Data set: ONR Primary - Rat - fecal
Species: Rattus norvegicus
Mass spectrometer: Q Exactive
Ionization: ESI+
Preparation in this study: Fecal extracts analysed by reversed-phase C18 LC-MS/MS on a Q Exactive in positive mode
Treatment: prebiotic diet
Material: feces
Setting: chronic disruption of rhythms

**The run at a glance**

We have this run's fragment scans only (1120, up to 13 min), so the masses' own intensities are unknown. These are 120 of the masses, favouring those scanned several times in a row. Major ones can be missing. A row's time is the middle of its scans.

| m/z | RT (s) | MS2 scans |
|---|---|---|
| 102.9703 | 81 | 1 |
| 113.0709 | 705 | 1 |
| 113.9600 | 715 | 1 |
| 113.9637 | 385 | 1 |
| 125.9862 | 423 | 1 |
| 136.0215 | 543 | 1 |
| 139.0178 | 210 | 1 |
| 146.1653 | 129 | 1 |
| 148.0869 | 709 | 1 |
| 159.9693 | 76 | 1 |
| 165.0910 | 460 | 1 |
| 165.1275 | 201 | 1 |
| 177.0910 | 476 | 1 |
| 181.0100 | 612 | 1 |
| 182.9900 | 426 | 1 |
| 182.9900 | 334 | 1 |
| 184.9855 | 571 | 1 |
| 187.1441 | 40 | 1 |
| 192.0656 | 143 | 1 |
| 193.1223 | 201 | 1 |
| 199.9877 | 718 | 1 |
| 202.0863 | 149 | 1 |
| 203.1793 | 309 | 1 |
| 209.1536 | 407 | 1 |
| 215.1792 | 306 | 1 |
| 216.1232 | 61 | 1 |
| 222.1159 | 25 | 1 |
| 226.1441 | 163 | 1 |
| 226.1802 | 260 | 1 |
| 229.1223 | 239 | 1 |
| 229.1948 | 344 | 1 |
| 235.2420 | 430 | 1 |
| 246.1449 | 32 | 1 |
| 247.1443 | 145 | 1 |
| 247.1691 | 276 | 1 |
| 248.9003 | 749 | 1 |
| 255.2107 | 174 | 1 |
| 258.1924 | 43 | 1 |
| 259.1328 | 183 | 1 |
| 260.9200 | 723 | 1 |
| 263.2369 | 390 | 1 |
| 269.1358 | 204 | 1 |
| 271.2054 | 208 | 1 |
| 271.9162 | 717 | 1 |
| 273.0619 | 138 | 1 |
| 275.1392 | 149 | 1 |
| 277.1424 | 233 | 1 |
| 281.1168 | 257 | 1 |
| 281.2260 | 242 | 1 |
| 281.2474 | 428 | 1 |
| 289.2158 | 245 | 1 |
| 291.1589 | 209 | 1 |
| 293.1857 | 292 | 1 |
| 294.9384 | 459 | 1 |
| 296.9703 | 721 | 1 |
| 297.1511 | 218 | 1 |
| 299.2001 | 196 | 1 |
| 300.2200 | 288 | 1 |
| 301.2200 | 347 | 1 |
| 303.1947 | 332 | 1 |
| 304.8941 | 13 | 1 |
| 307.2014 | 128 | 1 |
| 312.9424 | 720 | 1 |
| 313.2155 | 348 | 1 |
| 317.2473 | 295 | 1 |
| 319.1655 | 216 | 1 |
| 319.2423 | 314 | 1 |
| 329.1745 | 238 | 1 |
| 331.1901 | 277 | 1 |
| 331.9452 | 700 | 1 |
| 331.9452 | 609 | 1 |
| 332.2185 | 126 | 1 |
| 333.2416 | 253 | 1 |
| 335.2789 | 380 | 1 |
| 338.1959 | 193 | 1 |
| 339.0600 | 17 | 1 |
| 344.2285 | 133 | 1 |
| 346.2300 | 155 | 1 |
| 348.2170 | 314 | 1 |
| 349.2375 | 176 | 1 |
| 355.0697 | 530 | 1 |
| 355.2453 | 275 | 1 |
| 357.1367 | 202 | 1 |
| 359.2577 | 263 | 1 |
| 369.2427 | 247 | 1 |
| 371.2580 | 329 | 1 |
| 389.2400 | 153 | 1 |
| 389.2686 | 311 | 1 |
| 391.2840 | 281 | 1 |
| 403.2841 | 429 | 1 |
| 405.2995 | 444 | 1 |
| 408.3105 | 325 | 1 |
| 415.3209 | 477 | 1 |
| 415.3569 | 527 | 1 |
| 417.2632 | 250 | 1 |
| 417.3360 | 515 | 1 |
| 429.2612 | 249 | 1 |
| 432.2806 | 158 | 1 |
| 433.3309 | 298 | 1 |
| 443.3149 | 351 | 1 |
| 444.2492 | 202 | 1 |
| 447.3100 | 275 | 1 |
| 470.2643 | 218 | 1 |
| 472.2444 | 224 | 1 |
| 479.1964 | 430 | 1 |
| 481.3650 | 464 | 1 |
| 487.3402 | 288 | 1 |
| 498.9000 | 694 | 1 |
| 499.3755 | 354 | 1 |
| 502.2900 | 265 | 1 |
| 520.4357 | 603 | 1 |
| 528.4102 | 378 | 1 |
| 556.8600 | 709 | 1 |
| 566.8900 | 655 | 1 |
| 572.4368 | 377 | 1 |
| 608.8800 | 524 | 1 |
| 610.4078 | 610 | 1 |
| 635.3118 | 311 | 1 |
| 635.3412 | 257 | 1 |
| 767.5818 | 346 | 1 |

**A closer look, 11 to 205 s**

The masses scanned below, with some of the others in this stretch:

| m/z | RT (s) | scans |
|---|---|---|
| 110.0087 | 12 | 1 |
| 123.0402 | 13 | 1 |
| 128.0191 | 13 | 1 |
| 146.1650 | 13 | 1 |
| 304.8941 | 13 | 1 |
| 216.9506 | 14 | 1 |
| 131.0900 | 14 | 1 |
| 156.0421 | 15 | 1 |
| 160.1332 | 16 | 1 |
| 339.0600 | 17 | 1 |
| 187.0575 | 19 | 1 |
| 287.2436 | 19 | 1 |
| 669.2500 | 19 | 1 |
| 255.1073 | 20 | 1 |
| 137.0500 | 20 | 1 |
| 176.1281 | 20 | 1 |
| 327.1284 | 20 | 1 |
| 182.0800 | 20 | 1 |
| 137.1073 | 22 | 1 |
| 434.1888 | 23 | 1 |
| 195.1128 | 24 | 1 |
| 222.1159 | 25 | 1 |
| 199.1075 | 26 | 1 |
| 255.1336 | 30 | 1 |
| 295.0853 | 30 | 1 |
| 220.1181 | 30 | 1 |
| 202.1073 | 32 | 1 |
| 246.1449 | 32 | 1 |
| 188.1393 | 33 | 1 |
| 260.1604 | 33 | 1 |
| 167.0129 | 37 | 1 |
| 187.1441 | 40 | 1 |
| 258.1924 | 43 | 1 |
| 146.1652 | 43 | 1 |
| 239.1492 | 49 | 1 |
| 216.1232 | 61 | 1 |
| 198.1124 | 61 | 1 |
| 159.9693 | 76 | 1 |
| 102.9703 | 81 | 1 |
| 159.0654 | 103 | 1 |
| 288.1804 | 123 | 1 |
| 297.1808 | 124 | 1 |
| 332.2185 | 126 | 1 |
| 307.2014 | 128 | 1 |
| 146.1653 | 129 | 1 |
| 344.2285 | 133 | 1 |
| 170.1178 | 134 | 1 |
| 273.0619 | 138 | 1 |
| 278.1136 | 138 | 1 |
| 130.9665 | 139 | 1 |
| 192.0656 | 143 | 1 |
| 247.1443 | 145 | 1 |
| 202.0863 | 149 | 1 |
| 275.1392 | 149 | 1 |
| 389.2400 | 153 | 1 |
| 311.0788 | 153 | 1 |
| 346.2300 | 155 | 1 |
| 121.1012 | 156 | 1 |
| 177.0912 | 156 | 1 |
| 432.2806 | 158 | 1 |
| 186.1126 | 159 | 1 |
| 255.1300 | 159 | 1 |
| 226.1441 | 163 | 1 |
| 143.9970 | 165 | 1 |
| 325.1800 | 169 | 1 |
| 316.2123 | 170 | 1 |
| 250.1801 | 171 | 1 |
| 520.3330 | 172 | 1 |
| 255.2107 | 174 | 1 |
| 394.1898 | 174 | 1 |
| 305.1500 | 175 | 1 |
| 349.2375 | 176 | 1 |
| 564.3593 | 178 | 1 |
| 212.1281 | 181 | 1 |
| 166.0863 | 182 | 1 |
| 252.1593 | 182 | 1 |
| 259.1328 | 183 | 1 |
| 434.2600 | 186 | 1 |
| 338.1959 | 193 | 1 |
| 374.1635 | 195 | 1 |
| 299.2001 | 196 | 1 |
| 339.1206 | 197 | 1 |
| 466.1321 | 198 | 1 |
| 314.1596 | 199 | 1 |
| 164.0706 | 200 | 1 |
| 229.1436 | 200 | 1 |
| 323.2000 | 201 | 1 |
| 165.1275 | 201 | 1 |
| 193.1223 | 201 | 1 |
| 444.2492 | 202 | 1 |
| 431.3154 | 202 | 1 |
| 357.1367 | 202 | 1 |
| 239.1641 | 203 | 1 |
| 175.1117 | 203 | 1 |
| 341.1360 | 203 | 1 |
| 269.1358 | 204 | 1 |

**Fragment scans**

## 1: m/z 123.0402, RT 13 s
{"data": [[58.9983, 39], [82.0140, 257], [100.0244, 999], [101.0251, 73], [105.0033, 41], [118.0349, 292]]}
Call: Likely magnesium adduct ion: MgC4H7N2O+.

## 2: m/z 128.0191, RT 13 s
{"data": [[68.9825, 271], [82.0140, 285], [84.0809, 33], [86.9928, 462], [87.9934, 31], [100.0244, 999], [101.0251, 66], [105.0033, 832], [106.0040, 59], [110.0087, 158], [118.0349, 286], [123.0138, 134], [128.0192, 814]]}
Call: Likely magnesium adduct ion: MgC3H6NO3+.

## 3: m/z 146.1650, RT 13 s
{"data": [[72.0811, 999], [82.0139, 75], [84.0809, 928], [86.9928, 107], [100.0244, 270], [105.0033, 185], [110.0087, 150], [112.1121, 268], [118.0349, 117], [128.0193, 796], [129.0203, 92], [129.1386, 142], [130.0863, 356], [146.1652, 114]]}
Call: [M+H]+ of C7H19N3: spermidine, NCCCCNCCCN. Much of the strong signal is not assigned to this ion.

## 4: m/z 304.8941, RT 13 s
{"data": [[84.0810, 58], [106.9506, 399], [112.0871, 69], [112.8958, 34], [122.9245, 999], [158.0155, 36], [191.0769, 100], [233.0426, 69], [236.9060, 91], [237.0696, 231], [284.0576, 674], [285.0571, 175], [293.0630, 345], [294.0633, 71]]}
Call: Likely inorganic or metal-containing ion. A better scan would help confirm this.

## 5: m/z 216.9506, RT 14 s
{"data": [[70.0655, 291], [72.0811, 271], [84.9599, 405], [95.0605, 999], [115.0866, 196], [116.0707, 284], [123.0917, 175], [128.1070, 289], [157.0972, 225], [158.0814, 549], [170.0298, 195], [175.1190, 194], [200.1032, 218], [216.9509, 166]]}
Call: Likely inorganic or metal-containing ion. A better scan would help confirm this.

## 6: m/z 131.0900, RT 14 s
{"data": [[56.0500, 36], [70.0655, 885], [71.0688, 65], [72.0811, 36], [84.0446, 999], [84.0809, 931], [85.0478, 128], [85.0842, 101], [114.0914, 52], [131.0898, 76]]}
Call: Tentatively Pipecolic acid, O=C(O)C1CCCCN1 (C6H11NO2, [M+H]+). Class: Carboxylic acids and derivatives. The selected precursor is its M+1 isotope peak.

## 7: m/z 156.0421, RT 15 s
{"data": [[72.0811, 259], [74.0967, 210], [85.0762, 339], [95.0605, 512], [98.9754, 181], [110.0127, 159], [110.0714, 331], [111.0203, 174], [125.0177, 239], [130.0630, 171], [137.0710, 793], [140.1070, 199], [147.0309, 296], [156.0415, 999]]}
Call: Composition C8H7NNaO+; not identified further. Another ion of the same compound would help confirm this. Much of the strong signal is not assigned to this ion.

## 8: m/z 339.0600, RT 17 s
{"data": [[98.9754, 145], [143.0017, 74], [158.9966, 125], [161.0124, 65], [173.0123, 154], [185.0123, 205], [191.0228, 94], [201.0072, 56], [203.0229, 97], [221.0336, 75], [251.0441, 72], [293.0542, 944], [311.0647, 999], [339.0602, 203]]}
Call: Likely metal adduct ion.

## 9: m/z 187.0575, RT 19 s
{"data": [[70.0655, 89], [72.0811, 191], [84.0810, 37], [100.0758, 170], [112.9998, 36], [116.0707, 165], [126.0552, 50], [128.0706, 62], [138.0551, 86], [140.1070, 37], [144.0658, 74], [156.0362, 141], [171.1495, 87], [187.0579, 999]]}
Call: No formula scored well. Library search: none.

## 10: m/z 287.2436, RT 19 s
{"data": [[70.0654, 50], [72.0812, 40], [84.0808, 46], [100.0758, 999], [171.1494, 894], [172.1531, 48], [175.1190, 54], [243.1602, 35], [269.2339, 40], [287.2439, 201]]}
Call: [M+H]+ of C14H30N4O2, probably N1,N12-Diacetylspermine, CC(=O)NCCCNCCCCNCCCNC(C)=O. Class: Carboximidic acids and derivatives.
Peak assignments: 70.0654: C4H8N+; 84.0808: C5H10N+; 100.0758: C5H10NO+; 171.1494: C9H19N2O+; 175.1190: C6H15N4O2+; 269.2339: C14H29N4O+ (loss of H2O); 287.2439: precursor
Structure candidates for C14H30N4O2 [M+H]+, most likely first: N1,N12-Diacetylspermine, CC(=O)NCCCNCCCCNCCCNC(C)=O, p=0.73; other, p=0.27

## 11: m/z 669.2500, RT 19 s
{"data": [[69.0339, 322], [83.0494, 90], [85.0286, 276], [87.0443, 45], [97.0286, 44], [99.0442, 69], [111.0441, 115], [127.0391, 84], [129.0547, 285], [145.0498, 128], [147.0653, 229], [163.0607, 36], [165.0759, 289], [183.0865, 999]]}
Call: Low-mass fragments fit 165.0759 C6H13O5+, 147.0653 C6H11O4+, 145.0498 C6H9O4+, 129.0547 C6H9O3+, 127.0391 C6H7O3+, 111.0441 C6H7O2+, 99.0442 C5H7O2+, 85.0286 C4H5O2+, 83.0494 C5H7O+, 69.0339 C4H5O+. Formula candidates: C30H41N2O15+, score 0.27. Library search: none.

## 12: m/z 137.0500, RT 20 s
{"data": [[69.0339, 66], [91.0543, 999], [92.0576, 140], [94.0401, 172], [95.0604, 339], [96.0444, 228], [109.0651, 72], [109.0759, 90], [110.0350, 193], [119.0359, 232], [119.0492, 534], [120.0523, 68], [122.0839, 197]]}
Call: No formula scored well. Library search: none.

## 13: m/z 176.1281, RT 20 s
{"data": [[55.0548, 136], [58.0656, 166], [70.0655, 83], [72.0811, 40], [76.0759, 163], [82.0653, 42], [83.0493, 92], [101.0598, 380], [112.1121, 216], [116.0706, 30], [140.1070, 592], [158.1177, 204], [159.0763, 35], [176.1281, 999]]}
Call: Tentatively 5-(2-hydroxypropylamino)pentanoic acid, CC(O)CNCCCCC(=O)O (C8H17NO3, [M+H]+).
Peak assignments: 55.0548: C4H7+; 58.0656: C3H8N+; 70.0655: C4H8N+; 72.0811: C4H10N+; 76.0759: C3H10NO+; 82.0653: C5H8N+; 83.0493: C5H7O+; 101.0598: C5H9O2+ (loss of C3H9NO); 112.1121: C7H14N+ (loss of CH2O2 + H2O); 116.0706: C5H10NO2+ (loss of C3H8O); 140.1070: C8H14NO+ (loss of 2 H2O); 158.1177: C8H16NO2+ (loss of H2O); 176.1281: precursor
Structure candidates for C8H17NO3 [M+H]+, most likely first: 5-(2-hydroxypropylamino)pentanoic acid, CC(O)CNCCCCC(=O)O, p=0.65; other, p=0.35

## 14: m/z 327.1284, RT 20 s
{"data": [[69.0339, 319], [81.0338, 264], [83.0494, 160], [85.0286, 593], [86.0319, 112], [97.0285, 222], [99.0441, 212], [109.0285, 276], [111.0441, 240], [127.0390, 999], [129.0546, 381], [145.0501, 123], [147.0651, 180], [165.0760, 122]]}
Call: Composition C12H23O10+; not identified further.
Peak assignments: 69.0339: C4H5O+; 81.0338: C5H5O+; 83.0494: C5H7O+; 85.0286: C4H5O2+; 97.0285: C5H5O2+; 99.0441: C5H7O2+; 109.0285: C6H5O2+; 111.0441: C6H7O2+; 127.0390: C6H7O3+; 129.0546: C6H9O3+; 145.0501: C6H9O4+; 147.0651: C6H11O4+; 165.0760: C6H13O5+
Structure candidates for C12H24O11 [M+H-H2O]+, most likely first: maltitol, OCC(O)C(O)C(OC1OC(CO)C(O)C(O)C1O)C(O)CO, p=0.28; alpha-Galf-(1->2)-Gal-OH, OCC(O)C(O)C(O)C(CO)OC1OC(C(O)CO)C(O)C1O, p=0.03; other, p=0.69

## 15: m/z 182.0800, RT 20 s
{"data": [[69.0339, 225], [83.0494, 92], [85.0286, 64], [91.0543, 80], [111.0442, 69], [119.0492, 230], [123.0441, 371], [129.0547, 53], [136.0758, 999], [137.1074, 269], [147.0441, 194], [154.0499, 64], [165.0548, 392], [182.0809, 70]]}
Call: Neutral losses: NH3 to 165.0548, H2O + NH3 to 147.0441, CH2O2 to 136.0758. Low-mass fragments fit 154.0499 C7H8NO3+, 136.0758 C8H10NO+, 129.0547 C6H9O3+, 123.0441 C7H7O2+, 111.0442 C6H7O2+, 91.0543 C7H7+, 85.0286 C4H5O2+, 83.0494 C5H7O+, 69.0339 C4H5O+. Possible markers: 136.0758 (tyrosine immonium). No formula scored well. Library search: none.

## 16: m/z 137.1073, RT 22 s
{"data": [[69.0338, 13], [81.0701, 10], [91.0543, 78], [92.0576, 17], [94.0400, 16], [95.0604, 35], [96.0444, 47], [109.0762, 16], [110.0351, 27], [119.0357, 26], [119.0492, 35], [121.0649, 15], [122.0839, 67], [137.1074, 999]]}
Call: C8H13N2+; most likely C8H12N2 as [M+H]+. No structure assigned.

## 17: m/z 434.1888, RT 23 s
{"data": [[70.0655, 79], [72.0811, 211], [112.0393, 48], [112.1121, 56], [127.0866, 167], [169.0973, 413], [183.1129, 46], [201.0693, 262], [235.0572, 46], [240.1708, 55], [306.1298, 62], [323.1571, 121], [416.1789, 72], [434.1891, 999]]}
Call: C17H32N5O4S2+; most likely C17H31N5O4S2 as [M+H]+. No structure assigned.
Peak assignments: 70.0655: C4H8N+; 72.0811: C4H10N+; 112.0393: C5H6NO2+; 112.1121: C7H14N+; 127.0866: C6H11N2O+; 169.0973: C8H13N2O2+; 183.1129: C9H15N2O2+; 240.1708: C12H22N3O2+; 306.1298: C12H24N3O2S2+; 323.1571: C12H27N4O2S2+; 416.1789: C17H30N5O3S2+ (loss of H2O); 434.1891: precursor

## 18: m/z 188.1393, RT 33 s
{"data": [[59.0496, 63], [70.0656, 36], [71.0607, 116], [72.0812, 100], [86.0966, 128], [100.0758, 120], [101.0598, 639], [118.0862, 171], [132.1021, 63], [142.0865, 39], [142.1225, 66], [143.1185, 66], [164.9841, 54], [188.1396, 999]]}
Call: C8H18N3O2+; most likely C8H17N3O2 as [M+H]+. No structure assigned.
Peak assignments: 59.0496: C3H7O+; 70.0656: C4H8N+; 71.0607: C3H7N2+; 72.0812: C4H10N+; 86.0966: C5H12N+; 100.0758: C5H10NO+ (loss of C3H8N2O); 101.0598: C5H9O2+ (loss of C3H9N3); 118.0862: C5H12NO2+ (loss of C3H6N2); 132.1021: C6H14NO2+ (loss of C2H4N2); 142.0865: C7H12NO2+ (loss of CH6N2); 143.1185: C7H15N2O+ (loss of CH3NO); 188.1396: precursor
Structure candidates, most likely first: 5-[[amino(dimethylazaniumylidene)methyl]amino]pentanoate, C[N+](C)=C(N)NCCCCC(=O)O as [M]+, p=0.06; 5-[(N,N'-dimethylcarbamimidoyl)amino]pentanoic acid, CN=C(NC)NCCCCC(=O)O as [M+H]+, p=0.04; other, p=0.90

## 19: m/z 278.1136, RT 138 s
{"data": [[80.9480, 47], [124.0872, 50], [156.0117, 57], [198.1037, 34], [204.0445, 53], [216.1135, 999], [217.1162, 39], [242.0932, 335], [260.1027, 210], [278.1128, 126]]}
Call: C13H16N3O4+; most likely C13H15N3O4 as [M+H]+. No structure assigned.
Peak assignments: 124.0872: C6H10N3+; 216.1135: C12H14N3O+ (loss of CH2O3); 242.0932: C13H12N3O2+ (loss of 2 H2O); 260.1027: C13H14N3O3+ (loss of H2O); 278.1128: precursor

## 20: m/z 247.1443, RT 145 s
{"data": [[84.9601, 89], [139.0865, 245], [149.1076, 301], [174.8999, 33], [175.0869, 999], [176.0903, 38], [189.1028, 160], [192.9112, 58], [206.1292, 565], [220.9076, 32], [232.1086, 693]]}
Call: Composition C14H19N2O2+; not identified further. A better scan would help confirm this.
Peak assignments: 139.0865: C7H11N2O+; 149.1076: C9H13N2+ (loss of C5H6O2); 175.0869: C10H11N2O+ (loss of C4H8O); 189.1028: C11H13N2O+ (loss of C3H6O)

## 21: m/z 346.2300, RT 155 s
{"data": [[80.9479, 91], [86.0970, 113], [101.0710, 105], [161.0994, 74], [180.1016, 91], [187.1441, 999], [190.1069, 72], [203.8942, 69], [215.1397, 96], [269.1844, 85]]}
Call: Low-mass fragments fit 101.0710 C4H9N2O+, 86.0970 C5H12N+. No formula scored well. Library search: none.

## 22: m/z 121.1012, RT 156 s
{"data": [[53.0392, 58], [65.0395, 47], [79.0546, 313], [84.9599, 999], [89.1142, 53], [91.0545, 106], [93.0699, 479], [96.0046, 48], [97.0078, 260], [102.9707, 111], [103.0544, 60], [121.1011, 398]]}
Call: Composition C9H13+; not identified further. A better scan would help confirm this.

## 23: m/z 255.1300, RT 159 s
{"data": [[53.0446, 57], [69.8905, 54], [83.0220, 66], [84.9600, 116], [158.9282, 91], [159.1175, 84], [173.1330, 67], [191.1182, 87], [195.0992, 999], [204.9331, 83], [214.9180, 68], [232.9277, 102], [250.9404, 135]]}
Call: No formula scored well. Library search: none.

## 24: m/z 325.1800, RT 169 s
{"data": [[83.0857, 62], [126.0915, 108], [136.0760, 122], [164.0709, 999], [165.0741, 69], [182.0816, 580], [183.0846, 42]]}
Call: Low-mass fragments fit 136.0760 C8H10NO+, 126.0915 C7H12NO+, 83.0857 C6H11+. No formula scored well. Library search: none.

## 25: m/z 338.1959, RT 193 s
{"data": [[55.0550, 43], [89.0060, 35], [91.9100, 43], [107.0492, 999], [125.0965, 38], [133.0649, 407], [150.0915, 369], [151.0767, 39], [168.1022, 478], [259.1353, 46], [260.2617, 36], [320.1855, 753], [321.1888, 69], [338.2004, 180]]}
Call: Tentative composition C18H28NO5+.
Peak assignments: 55.0550: C4H7+; 107.0492: C7H7O+; 133.0649: C9H9O+; 150.0915: C9H12NO+; 168.1022: C9H14NO2+; 320.1855: C18H26NO4+ (loss of H2O); 338.2004: precursor
Structure candidates for C18H27NO5 [M+H]+, most likely first: CC1CC(C2CCC3N2CC(O)CCC32CC(C)C(=O)O2)OC1=O, p=0.04; CCCC1(C(=O)O)CN(Cc2cccc(OCCO)c2)CCC1O, p=0.03; CC(C)C(C)(C(=O)NCC(O)COc1ccccc1)C(C)C(=O)O (in silico), p=0.03; other, p=0.90

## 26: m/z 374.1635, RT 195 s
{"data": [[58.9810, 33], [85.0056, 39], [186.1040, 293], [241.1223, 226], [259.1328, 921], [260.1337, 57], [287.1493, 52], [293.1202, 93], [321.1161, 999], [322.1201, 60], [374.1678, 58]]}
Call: C17H28NO6S+; most likely C17H24O6S as [M+NH4]+. No structure assigned.
Peak assignments: 186.1040: C13H14O+•; 241.1223: C16H17O2+; 259.1328: C16H19O3+; 287.1493: C14H23O6+ (loss of C3H5NS); 293.1202: C16H21O3S+; 321.1161: C17H21O4S+ (loss of 2 H2O + NH3); 374.1678: precursor

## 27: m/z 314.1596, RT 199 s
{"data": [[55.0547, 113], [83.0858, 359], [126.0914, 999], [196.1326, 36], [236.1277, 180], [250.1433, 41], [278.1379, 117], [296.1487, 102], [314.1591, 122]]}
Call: Composition C15H24NO6+; not identified further. Class: Carboxylic acids and derivatives.
Peak assignments: 55.0547: C4H7+; 83.0858: C6H11+; 126.0914: C7H12NO+; 236.1277: C13H18NO3+ (loss of C2H6O3); 250.1433: C14H20NO3+ (loss of CH2O2 + H2O); 296.1487: C15H22NO5+ (loss of H2O); 314.1591: precursor

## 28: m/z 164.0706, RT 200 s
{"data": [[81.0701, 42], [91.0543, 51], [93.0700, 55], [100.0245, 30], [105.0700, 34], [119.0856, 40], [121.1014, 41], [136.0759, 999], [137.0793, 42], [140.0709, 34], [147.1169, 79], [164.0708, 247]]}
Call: Composition C9H10NO2+; not identified further.
Peak assignments: 81.0701: C6H9+ (loss of C3HNO2); 91.0543: C7H7+ (loss of C2H3NO2); 93.0700: C7H9+ (loss of C2HNO2); 136.0759: C8H10NO+ (loss of CO); 164.0708: precursor
Structure candidates for C9H11NO3 [M+H-H2O]+, most likely first: Tyrosine, NC(Cc1ccc(O)cc1)C(=O)O, p=0.15; 2-(2-imino-6-oxocyclohexylidene)propanoic acid, CC(C(=O)O)=C1C(=N)CCCC1=O, p=0.05; CC(=O)c1c(CO)cnc(C)c1O, p=0.04; 3-Hydroxyphenylalanine, NC(Cc1cccc(O)c1)C(=O)O, p=0.03; other, p=0.73

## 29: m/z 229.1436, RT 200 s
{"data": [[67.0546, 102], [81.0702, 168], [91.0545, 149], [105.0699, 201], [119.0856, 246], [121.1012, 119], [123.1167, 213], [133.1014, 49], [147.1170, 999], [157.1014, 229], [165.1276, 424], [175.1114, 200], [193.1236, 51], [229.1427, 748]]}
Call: Level 3: C12H20O4 | [M+H]+ | FA 12:2;O2 or isomer. The places of the oxygens and of any double bond are not determined.
Peak assignments: 67.0546: C5H7+; 81.0702: C6H9+; 91.0545: C7H7+; 105.0699: C8H9+; 119.0856: C9H11+; 121.1012: C9H13+; 123.1167: C9H15+; 133.1014: C10H13+; 147.1170: C11H15+; 157.1014: C12H13+; 165.1276: C11H17O+ (loss of CH2O2 + H2O); 175.1114: C12H15O+ (loss of 3 H2O); 229.1427: precursor

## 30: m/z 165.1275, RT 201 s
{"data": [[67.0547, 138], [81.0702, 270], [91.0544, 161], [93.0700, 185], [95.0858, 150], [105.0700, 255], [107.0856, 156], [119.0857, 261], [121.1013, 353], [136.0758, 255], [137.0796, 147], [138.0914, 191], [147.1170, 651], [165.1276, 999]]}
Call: Composition C11H17O+; not identified further. Possibly formed in the source.
Peak assignments: 67.0547: C5H7+ (loss of C6H10O); 81.0702: C6H9+ (loss of C5H8O); 91.0544: C7H7+ (loss of C4H10O); 93.0700: C7H9+ (loss of C4H8O); 95.0858: C7H11+ (loss of C4H6O); 105.0700: C8H9+ (loss of C3H8O); 107.0856: C8H11+ (loss of C3H6O); 119.0857: C9H11+ (loss of C2H6O); 121.1013: C9H13+ (loss of C2H4O); 147.1170: C11H15+ (loss of H2O); 165.1276: precursor

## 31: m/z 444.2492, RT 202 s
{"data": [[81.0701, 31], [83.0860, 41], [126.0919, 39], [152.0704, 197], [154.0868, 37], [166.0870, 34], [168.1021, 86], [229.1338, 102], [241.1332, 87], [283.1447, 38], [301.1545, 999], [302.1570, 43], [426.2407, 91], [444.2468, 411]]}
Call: C24H34N3O5+; most likely C24H33N3O5 as [M+H]+. No structure assigned.
Peak assignments: 83.0860: C6H11+; 152.0704: C8H10NO2+; 168.1021: C9H14NO2+; 229.1338: C14H17N2O+; 241.1332: C15H17N2O+; 301.1545: C17H21N2O3+; 426.2407: C24H32N3O4+ (loss of H2O); 444.2468: precursor

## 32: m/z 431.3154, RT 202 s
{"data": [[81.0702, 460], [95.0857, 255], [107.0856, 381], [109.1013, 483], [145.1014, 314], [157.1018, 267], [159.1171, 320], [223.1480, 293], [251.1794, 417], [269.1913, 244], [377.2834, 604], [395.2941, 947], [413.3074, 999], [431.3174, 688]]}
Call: Composition C27H43O4+; not identified further.
Peak assignments: 81.0702: C6H9+; 95.0857: C7H11+; 107.0856: C8H11+; 109.1013: C8H13+; 145.1014: C11H13+; 157.1018: C12H13+; 159.1171: C12H15+; 223.1480: C17H19+; 377.2834: C27H37O+ (loss of 3 H2O); 395.2941: C27H39O2+ (loss of 2 H2O); 431.3174: precursor

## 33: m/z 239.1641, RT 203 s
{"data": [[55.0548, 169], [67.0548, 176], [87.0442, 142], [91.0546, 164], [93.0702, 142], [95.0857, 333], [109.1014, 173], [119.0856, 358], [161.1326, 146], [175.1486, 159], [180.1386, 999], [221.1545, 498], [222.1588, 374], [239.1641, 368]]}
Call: Composition C14H23O3+; not identified further.
Peak assignments: 55.0548: C4H7+; 67.0548: C5H7+; 87.0442: C4H7O2+; 91.0546: C7H7+; 93.0702: C7H9+; 95.0857: C7H11+; 109.1014: C8H13+; 119.0856: C9H11+; 161.1326: C12H17+ (loss of C2H6O3); 175.1486: C13H19+ (loss of CH2O2 + H2O); 221.1545: C14H21O2+ (loss of H2O); 239.1641: precursor

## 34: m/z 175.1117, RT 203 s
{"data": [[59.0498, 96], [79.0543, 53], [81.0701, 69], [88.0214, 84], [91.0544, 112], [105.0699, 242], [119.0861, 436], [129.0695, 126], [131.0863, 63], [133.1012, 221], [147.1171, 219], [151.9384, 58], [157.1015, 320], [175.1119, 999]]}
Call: Composition C12H15O+; not identified further. Possibly formed in the source.
Peak assignments: 59.0498: C3H7O+; 79.0543: C6H7+ (loss of C6H8O); 81.0701: C6H9+ (loss of C6H6O); 91.0544: C7H7+ (loss of C5H8O); 105.0699: C8H9+ (loss of C4H6O); 119.0861: C9H11+ (loss of C3H4O); 129.0695: C10H9+ (loss of C2H6O); 131.0863: C10H11+ (loss of C2H4O); 133.1012: C10H13+ (loss of C2H2O); 147.1171: C11H15+ (loss of CO); 157.1015: C12H13+ (loss of H2O); 175.1119: precursor

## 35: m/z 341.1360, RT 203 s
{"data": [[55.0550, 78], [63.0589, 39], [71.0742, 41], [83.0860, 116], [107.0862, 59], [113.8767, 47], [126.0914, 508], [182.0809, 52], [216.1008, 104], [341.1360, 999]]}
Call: Low-mass fragments fit 126.0914 C7H12NO+, 107.0862 C8H11+, 83.0860 C6H11+. No formula scored well. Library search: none.

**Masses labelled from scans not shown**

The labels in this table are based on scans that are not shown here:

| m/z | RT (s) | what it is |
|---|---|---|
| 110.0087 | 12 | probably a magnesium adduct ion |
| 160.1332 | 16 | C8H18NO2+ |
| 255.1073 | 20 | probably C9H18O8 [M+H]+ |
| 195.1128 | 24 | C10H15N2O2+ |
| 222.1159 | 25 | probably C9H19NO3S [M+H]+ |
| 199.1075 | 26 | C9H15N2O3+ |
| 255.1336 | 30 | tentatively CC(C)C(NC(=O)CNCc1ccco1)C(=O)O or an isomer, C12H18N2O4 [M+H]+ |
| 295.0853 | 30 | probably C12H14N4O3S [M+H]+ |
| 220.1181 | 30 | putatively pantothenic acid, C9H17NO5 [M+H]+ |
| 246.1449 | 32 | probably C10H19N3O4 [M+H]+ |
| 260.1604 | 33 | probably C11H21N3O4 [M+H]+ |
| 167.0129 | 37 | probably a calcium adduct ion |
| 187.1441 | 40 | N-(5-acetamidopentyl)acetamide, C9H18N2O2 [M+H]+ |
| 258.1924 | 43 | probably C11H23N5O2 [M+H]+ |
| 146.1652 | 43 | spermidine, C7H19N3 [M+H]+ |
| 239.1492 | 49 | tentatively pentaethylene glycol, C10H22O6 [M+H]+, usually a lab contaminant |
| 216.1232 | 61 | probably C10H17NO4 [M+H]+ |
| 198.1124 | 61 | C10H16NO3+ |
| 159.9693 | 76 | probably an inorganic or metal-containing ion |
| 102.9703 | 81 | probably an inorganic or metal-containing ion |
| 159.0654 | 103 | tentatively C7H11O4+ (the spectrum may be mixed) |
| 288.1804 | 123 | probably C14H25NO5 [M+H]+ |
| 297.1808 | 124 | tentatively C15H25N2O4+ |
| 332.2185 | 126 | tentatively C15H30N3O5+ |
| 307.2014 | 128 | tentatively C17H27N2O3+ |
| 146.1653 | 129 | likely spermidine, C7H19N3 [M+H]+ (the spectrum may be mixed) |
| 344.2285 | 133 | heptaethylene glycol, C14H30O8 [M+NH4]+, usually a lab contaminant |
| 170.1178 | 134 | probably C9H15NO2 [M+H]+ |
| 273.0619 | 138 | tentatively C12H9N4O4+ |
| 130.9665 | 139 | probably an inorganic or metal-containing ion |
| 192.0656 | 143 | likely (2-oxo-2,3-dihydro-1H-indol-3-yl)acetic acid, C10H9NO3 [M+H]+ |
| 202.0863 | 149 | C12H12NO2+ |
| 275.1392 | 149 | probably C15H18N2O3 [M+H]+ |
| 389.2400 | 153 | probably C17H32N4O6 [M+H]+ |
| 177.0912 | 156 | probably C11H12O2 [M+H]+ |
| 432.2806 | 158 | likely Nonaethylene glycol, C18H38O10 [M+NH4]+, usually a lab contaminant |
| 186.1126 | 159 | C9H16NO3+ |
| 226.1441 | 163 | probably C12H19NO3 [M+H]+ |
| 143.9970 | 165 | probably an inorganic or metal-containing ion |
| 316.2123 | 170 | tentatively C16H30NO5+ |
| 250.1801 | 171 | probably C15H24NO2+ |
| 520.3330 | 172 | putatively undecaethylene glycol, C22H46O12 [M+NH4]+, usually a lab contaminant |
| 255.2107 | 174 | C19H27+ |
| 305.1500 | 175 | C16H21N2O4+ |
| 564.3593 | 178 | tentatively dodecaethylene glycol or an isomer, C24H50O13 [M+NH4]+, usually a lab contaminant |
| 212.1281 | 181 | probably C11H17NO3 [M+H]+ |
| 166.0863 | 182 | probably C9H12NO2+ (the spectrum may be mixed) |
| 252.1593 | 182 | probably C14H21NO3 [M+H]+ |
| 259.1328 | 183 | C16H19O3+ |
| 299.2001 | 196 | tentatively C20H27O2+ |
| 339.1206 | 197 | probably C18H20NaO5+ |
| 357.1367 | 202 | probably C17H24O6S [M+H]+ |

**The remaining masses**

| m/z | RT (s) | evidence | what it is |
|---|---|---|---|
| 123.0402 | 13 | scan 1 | probably a magnesium adduct ion |
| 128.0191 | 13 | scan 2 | probably a magnesium adduct ion |
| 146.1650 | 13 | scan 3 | likely spermidine, C7H19N3 [M+H]+ (the spectrum may be mixed) |
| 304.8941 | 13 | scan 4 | probably an inorganic or metal-containing ion |
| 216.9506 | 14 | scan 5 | probably an inorganic or metal-containing ion |
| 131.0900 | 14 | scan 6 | perhaps an isotope peak of C6H12NO2+ |
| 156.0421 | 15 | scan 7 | probably C8H7NNaO+ (the spectrum may be mixed) |
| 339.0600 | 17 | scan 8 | probably a metal adduct ion |
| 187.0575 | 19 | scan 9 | no label |
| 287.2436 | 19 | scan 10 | likely N1,N12-Diacetylspermine, C14H30N4O2 [M+H]+ |
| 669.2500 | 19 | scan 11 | no label |
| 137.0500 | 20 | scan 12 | no label |
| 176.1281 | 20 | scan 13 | tentatively 5-(2-hydroxypropylamino)pentanoic acid, C8H17NO3 [M+H]+ |
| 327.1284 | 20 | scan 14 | C12H23O10+ |
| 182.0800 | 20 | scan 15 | no label |
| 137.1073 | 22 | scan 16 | probably C8H12N2 [M+H]+ |
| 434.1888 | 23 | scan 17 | probably C17H31N5O4S2 [M+H]+ |
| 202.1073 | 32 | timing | probably [M+H-H2O]+ of the molecule that gives 220.1181 (putatively pantothenic acid) |
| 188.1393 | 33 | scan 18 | probably C8H17N3O2 [M+H]+ |
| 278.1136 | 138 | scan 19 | probably C13H15N3O4 [M+H]+ |
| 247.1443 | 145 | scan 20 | probably C14H19N2O2+ |
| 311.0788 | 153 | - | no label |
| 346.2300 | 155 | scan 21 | no label |
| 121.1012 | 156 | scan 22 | probably C9H13+ |
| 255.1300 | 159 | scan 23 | no label |
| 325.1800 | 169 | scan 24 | no label |
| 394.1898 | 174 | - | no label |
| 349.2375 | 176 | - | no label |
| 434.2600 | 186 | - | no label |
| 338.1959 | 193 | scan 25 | tentatively C18H28NO5+ |
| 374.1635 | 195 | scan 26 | probably C17H24O6S [M+NH4]+ |
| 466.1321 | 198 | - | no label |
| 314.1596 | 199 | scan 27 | C15H24NO6+ |
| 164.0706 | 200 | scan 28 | C9H10NO2+ |
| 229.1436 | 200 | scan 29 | tentatively FA 12:2;O2 or an isomer, C12H20O4 [M+H]+ |
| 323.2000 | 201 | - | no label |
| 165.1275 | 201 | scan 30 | C11H17O+ |
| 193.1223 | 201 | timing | probably [M+H-2H2O]+ of the molecule that gives 229.1436 (tentatively FA 12:2;O2 or an isomer) |
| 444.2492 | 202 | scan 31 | probably C24H33N3O5 [M+H]+ |
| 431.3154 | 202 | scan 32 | C27H43O4+ |
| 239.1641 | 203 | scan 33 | C14H23O3+ |
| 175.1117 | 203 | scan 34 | C12H15O+ |
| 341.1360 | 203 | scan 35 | no label |
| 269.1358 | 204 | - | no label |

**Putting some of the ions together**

- At 30 s, 2 masses probably come from one molecule, putatively pantothenic acid (C9H17NO5): 220.1181 [M+H]+ and 202.1073 [M+H-H2O]+.
- At 200 s, 2 masses probably come from one molecule, tentatively FA 12:2;O2 or an isomer (C12H20O4): 229.1436 [M+H]+ and 193.1223 [M+H-2H2O]+.